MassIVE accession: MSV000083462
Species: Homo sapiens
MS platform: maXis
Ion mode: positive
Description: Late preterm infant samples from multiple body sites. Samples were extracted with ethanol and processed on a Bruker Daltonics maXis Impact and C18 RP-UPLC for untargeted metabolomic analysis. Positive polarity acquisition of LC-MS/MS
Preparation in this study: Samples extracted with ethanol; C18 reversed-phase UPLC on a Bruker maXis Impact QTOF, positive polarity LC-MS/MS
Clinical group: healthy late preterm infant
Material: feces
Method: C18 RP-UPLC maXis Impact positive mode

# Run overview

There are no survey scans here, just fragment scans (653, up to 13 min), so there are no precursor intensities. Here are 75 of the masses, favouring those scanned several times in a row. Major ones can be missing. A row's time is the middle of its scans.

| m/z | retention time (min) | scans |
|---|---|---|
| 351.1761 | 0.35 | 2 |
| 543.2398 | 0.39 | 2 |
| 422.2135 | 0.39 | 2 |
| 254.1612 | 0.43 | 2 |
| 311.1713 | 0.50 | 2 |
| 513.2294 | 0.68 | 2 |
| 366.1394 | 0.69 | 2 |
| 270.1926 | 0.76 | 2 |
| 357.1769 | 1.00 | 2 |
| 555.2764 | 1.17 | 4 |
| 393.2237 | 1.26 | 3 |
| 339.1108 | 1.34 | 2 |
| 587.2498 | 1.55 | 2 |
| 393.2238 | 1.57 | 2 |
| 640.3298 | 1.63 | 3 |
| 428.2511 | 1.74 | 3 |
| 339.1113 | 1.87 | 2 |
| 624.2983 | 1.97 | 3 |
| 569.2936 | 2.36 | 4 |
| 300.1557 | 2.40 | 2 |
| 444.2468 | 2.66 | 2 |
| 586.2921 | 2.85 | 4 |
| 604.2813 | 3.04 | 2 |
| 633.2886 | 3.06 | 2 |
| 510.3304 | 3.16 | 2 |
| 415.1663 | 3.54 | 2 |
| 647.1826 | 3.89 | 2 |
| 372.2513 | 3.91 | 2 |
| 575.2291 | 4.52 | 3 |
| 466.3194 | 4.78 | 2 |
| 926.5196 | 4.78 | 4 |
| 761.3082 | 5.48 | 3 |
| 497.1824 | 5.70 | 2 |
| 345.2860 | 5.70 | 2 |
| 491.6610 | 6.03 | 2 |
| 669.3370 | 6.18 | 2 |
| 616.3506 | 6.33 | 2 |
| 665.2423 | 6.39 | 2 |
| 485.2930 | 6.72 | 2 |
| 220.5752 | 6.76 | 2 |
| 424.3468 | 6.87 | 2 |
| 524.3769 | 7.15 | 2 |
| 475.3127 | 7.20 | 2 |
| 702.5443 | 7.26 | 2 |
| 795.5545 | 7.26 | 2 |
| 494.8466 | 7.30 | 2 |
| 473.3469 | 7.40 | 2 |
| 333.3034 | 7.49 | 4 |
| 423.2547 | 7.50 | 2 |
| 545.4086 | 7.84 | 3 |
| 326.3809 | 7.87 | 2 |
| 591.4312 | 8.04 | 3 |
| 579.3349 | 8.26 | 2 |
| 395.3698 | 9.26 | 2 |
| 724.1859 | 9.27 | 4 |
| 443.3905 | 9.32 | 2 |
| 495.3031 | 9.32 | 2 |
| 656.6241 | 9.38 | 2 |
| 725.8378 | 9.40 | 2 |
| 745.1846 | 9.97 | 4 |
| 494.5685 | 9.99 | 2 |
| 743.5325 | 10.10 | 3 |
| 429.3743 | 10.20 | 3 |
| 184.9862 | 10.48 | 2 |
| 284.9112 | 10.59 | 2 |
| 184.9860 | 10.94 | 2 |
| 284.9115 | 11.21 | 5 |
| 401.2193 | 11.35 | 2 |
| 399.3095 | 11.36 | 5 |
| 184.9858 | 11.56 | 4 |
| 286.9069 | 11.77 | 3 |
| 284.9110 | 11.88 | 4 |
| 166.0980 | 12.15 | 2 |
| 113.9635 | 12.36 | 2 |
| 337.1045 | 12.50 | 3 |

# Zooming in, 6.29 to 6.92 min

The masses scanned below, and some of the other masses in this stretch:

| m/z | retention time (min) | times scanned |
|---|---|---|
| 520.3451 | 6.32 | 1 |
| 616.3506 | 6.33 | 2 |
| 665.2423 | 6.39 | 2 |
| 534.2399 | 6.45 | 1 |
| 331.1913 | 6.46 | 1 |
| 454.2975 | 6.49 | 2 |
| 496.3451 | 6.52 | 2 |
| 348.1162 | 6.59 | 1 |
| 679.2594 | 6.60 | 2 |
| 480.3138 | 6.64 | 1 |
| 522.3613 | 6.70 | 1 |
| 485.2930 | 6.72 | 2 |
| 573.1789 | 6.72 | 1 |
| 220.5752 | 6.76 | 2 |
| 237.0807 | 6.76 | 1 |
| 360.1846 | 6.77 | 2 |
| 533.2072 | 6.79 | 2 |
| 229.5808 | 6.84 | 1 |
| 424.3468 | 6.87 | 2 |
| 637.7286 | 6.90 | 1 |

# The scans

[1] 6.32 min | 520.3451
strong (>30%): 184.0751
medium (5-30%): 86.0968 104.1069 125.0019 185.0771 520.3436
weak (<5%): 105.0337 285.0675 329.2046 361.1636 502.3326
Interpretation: C26H51NO7P+; most likely C26H50NO7P as [M+H]+. No structure assigned. Estimated probability 0.96. Class: Glycerophospholipids.
Peaks: 520.3436 C26H51NO7P+ (precursor); 125.0019 C2H6O4P+; 105.0337 C7H5O+; 104.1069 C5H14NO+; 86.0968 C5H12N+

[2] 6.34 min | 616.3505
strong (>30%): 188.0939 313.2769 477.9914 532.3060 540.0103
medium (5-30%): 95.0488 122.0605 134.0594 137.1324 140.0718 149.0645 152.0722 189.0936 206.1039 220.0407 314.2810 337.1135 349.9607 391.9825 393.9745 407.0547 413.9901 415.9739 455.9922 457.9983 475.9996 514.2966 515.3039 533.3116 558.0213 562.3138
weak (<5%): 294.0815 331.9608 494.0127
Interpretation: C27H55NO12P+; most likely C27H54NO12P as [M+H]+. No structure assigned. Estimated probability 0.85. Class: Glycerophospholipids. A better scan would help confirm this.
Possible structures for C27H54NO12P [M+H]+ (probability): CCCCCCCCCCCCCCCC(=O)OCC(O)COP(=O)(O)OCCNCC1(O)OCC(O)C(O)C1O, p=0.37; CCCCCCCCCCCCCCCC(=O)OC(CO)COP(=O)(O)OCCNCC1(O)OCC(O)C(O)C1O, p=0.12; none of these, p=0.51
Peaks: 562.3138 C27H49NO9P+ (3 H2O lost); 532.3060 C26H47NO8P+; 514.2966 C26H45NO7P+; 313.2769 C19H37O3+; 294.0815 C10H16NO9+; 206.1039 C8H16NO5+; 189.0936 C12H13O2+; 188.0939 C8H14NO4+; 152.0722 C8H10NO2+; 140.0718 C7H10NO2+; 137.1324 C10H17+; 134.0594 C8H8NO+; 122.0605 C7H8NO+; 95.0488 C6H7O+

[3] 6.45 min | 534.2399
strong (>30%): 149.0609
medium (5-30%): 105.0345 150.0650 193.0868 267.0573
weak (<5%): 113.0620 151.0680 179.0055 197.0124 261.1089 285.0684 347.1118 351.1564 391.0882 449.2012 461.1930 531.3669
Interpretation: C27H36NO10+; most likely C27H32O10 as [M+NH4]+. No structure assigned. Estimated probability 0.80. Class: Benzene and substituted derivatives. A better scan would help confirm this.
Possible structures for C27H32O10 [M+NH4]+ (probability): O=C(CCCC(=O)OCCOCCOC(=O)c1ccccc1)OCCOCCOC(=O)c1ccccc1 (in silico), p=0.12; none of these, p=0.88
Peaks: 347.1118 C18H19O7+ (C9H17NO3 lost); 193.0868 C11H13O3+; 149.0609 C9H9O2+; 105.0345 C7H5O+

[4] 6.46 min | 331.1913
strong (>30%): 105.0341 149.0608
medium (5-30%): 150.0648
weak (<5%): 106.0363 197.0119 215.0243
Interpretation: Tentatively 2-(2-heptoxyethoxy)ethyl benzoate, CCCCCCCOCCOCCOC(=O)c1ccccc1 (C18H28O4, [M+Na]+). Estimated probability 0.58.
Possible structures for C18H28O4 [M+Na]+ (probability): 2-(2-heptoxyethoxy)ethyl benzoate, CCCCCCCOCCOCCOC(=O)c1ccccc1, p=0.58; none of these, p=0.42
Peaks: 149.0608 C9H9O2+ (C9H19NaO2 lost); 105.0341 C7H5O+

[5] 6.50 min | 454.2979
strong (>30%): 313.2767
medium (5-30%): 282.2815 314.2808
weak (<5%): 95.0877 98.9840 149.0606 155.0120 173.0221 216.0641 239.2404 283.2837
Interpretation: Probably LPE 16:0, C21H44NO7P, as [M+H]+. Estimated probability 0.84.
Peaks: 313.2767 C19H37O3+ (C2H8NO4P lost); 282.2815 C18H36NO+ (C3H9O6P lost)

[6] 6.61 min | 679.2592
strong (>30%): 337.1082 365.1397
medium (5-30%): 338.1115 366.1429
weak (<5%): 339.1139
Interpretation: Candidate ion formulas, none certain: C33H43O15+, score 0.41; C31H44NaO15+, score 0.10. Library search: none.

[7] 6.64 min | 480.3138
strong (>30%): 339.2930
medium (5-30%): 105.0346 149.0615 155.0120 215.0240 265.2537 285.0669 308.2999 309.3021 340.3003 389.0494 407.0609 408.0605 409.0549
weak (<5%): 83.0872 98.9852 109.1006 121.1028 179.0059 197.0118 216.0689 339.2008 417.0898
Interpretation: Composition C23H47NO7P+; not identified further. Estimated probability 0.95. Class: Glycerophospholipids. A better scan would help confirm this.
Peaks: 339.2930 C21H39O3+ (C2H8NO4P lost); 265.2537 C18H33O+; 149.0615 C9H9O2+; 105.0346 C7H5O+

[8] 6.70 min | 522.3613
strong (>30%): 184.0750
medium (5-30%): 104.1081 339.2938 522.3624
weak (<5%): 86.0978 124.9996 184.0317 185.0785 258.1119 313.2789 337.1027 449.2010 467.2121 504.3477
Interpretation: Composition C26H53NO7P+; not identified further. Estimated probability 0.91. Class: Glycerophospholipids. A better scan would help confirm this.
Peaks: 522.3624 C26H53NO7P+ (precursor); 504.3477 C26H51NO6P+ (H2O lost); 104.1081 C5H14NO+; 86.0978 C5H12N+

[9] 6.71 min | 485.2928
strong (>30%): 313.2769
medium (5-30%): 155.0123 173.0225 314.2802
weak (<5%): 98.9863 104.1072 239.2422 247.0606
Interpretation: Tentatively the lipid LPG 16:0 (C22H45O9P, [M+H]+). A better scan would help confirm this. Estimated probability 0.69.
Peaks: 313.2769 C19H37O3+ (C3H9O6P lost)

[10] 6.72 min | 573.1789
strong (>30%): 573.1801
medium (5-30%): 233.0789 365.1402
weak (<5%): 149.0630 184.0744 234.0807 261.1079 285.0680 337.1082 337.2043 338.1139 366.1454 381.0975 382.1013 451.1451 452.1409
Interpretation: C30H30NaO10+; most likely C30H30O10 as [M+Na]+. No structure assigned. Estimated probability 0.76.
Possible structures for C30H30O10 [M+Na]+ (probability): O=C(OCCOCCOC(=O)c1ccccc1C(=O)OCCOCCOC(=O)c1ccccc1)c1ccccc1 (in silico), p=0.21; none of these, p=0.79
Peaks: 573.1801 C30H30NaO10+ (precursor); 451.1451 C25H23O8+ (C5H7NaO2 lost); 261.1079 C13H18NaO4+

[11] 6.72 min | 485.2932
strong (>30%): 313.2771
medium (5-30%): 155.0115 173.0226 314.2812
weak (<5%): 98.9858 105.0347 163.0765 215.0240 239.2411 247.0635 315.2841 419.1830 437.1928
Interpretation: Tentatively the lipid LPG 16:0 (C22H45O9P, [M+H]+). A better scan would help confirm this. Estimated probability 0.65.
Peaks: 313.2771 C19H37O3+ (C3H9O6P lost); 98.9858 H4O4P+

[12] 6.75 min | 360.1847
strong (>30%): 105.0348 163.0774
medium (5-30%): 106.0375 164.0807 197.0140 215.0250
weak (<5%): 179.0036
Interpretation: Tentatively Di(propylene glycol) dibenzoate, CC(COCC(C)OC(=O)c1ccccc1)OC(=O)c1ccccc1 (C20H22O5, [M+NH4]+). Estimated probability 0.62. Class: Benzene and substituted derivatives.
Possible structures for C20H22O5 [M+NH4]+ (probability): Di(propylene glycol) dibenzoate, CC(COCC(C)OC(=O)c1ccccc1)OC(=O)c1ccccc1, p=0.62; 2-(2-benzoyloxypropoxy)propyl benzoate, CC(COC(=O)c1ccccc1)OCC(C)OC(=O)c1ccccc1, p=0.14; 2-(1-benzoyloxypropan-2-yloxy)propyl benzoate, CC(COC(=O)c1ccccc1)OC(C)COC(=O)c1ccccc1, p=0.06; 3-(3-benzoyloxypropoxy)propyl benzoate, O=C(OCCCOCCCOC(=O)c1ccccc1)c1ccccc1, p=0.04; none of these, p=0.14
Peaks: 163.0774 C10H11O2+ (C10H15NO3 lost); 105.0348 C7H5O+

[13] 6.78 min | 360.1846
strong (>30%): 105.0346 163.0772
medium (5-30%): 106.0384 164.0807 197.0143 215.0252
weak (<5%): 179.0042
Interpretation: Tentatively Di(propylene glycol) dibenzoate, CC(COCC(C)OC(=O)c1ccccc1)OC(=O)c1ccccc1 (C20H22O5, [M+NH4]+). Estimated probability 0.62. Class: Benzene and substituted derivatives.
Possible structures for C20H22O5 [M+NH4]+ (probability): Di(propylene glycol) dibenzoate, CC(COCC(C)OC(=O)c1ccccc1)OC(=O)c1ccccc1, p=0.62; 2-(2-benzoyloxypropoxy)propyl benzoate, CC(COC(=O)c1ccccc1)OCC(C)OC(=O)c1ccccc1, p=0.14; 2-(1-benzoyloxypropan-2-yloxy)propyl benzoate, CC(COC(=O)c1ccccc1)OC(C)COC(=O)c1ccccc1, p=0.06; 3-(3-benzoyloxypropoxy)propyl benzoate, O=C(OCCCOCCCOC(=O)c1ccccc1)c1ccccc1, p=0.04; none of these, p=0.14
Peaks: 163.0772 C10H11O2+ (C10H15NO3 lost); 105.0346 C7H5O+

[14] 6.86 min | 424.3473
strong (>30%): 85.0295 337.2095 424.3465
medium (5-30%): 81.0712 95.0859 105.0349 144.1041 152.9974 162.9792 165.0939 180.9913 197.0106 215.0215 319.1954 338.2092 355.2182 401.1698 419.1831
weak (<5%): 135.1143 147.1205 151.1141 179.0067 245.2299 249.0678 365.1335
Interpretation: Composition C25H46NO4+; not identified further.

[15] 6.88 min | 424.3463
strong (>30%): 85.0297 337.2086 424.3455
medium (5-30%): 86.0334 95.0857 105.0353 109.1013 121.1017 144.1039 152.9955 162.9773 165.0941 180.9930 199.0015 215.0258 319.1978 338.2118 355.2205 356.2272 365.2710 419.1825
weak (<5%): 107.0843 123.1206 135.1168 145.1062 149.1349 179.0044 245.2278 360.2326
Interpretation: Composition C25H46NO4+; not identified further.

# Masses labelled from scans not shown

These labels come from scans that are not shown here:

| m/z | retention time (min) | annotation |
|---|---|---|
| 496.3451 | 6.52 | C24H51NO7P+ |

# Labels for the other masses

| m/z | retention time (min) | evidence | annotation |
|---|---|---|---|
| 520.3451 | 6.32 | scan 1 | probably C26H50NO7P [M+H]+ |
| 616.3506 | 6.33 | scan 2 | probably C27H54NO12P [M+H]+ |
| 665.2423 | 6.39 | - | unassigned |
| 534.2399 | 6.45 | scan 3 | probably C27H32O10 [M+NH4]+ |
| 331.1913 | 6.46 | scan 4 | tentatively 2-(2-heptoxyethoxy)ethyl benzoate, C18H28O4 [M+Na]+, usually a lab contaminant |
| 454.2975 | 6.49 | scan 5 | likely LPE 16:0, C21H44NO7P [M+H]+ |
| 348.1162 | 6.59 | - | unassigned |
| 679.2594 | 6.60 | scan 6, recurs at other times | unassigned (perhaps background, or a peak's tail) |
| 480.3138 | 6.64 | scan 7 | probably C23H47NO7P+ |
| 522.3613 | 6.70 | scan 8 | probably C26H53NO7P+ |
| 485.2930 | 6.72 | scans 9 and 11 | tentatively LPG 16:0, C22H45O9P [M+H]+ |
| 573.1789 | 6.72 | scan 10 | probably C30H30O10 [M+Na]+ |
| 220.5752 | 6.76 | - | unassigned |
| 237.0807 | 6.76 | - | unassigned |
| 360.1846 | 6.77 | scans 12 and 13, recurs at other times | tentatively Di(propylene glycol) dibenzoate, C20H22O5 [M+NH4]+, usually a lab contaminant (perhaps background, or a peak's tail) |
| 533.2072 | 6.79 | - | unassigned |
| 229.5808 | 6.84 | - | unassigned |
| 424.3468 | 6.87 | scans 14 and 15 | probably C25H46NO4+ |
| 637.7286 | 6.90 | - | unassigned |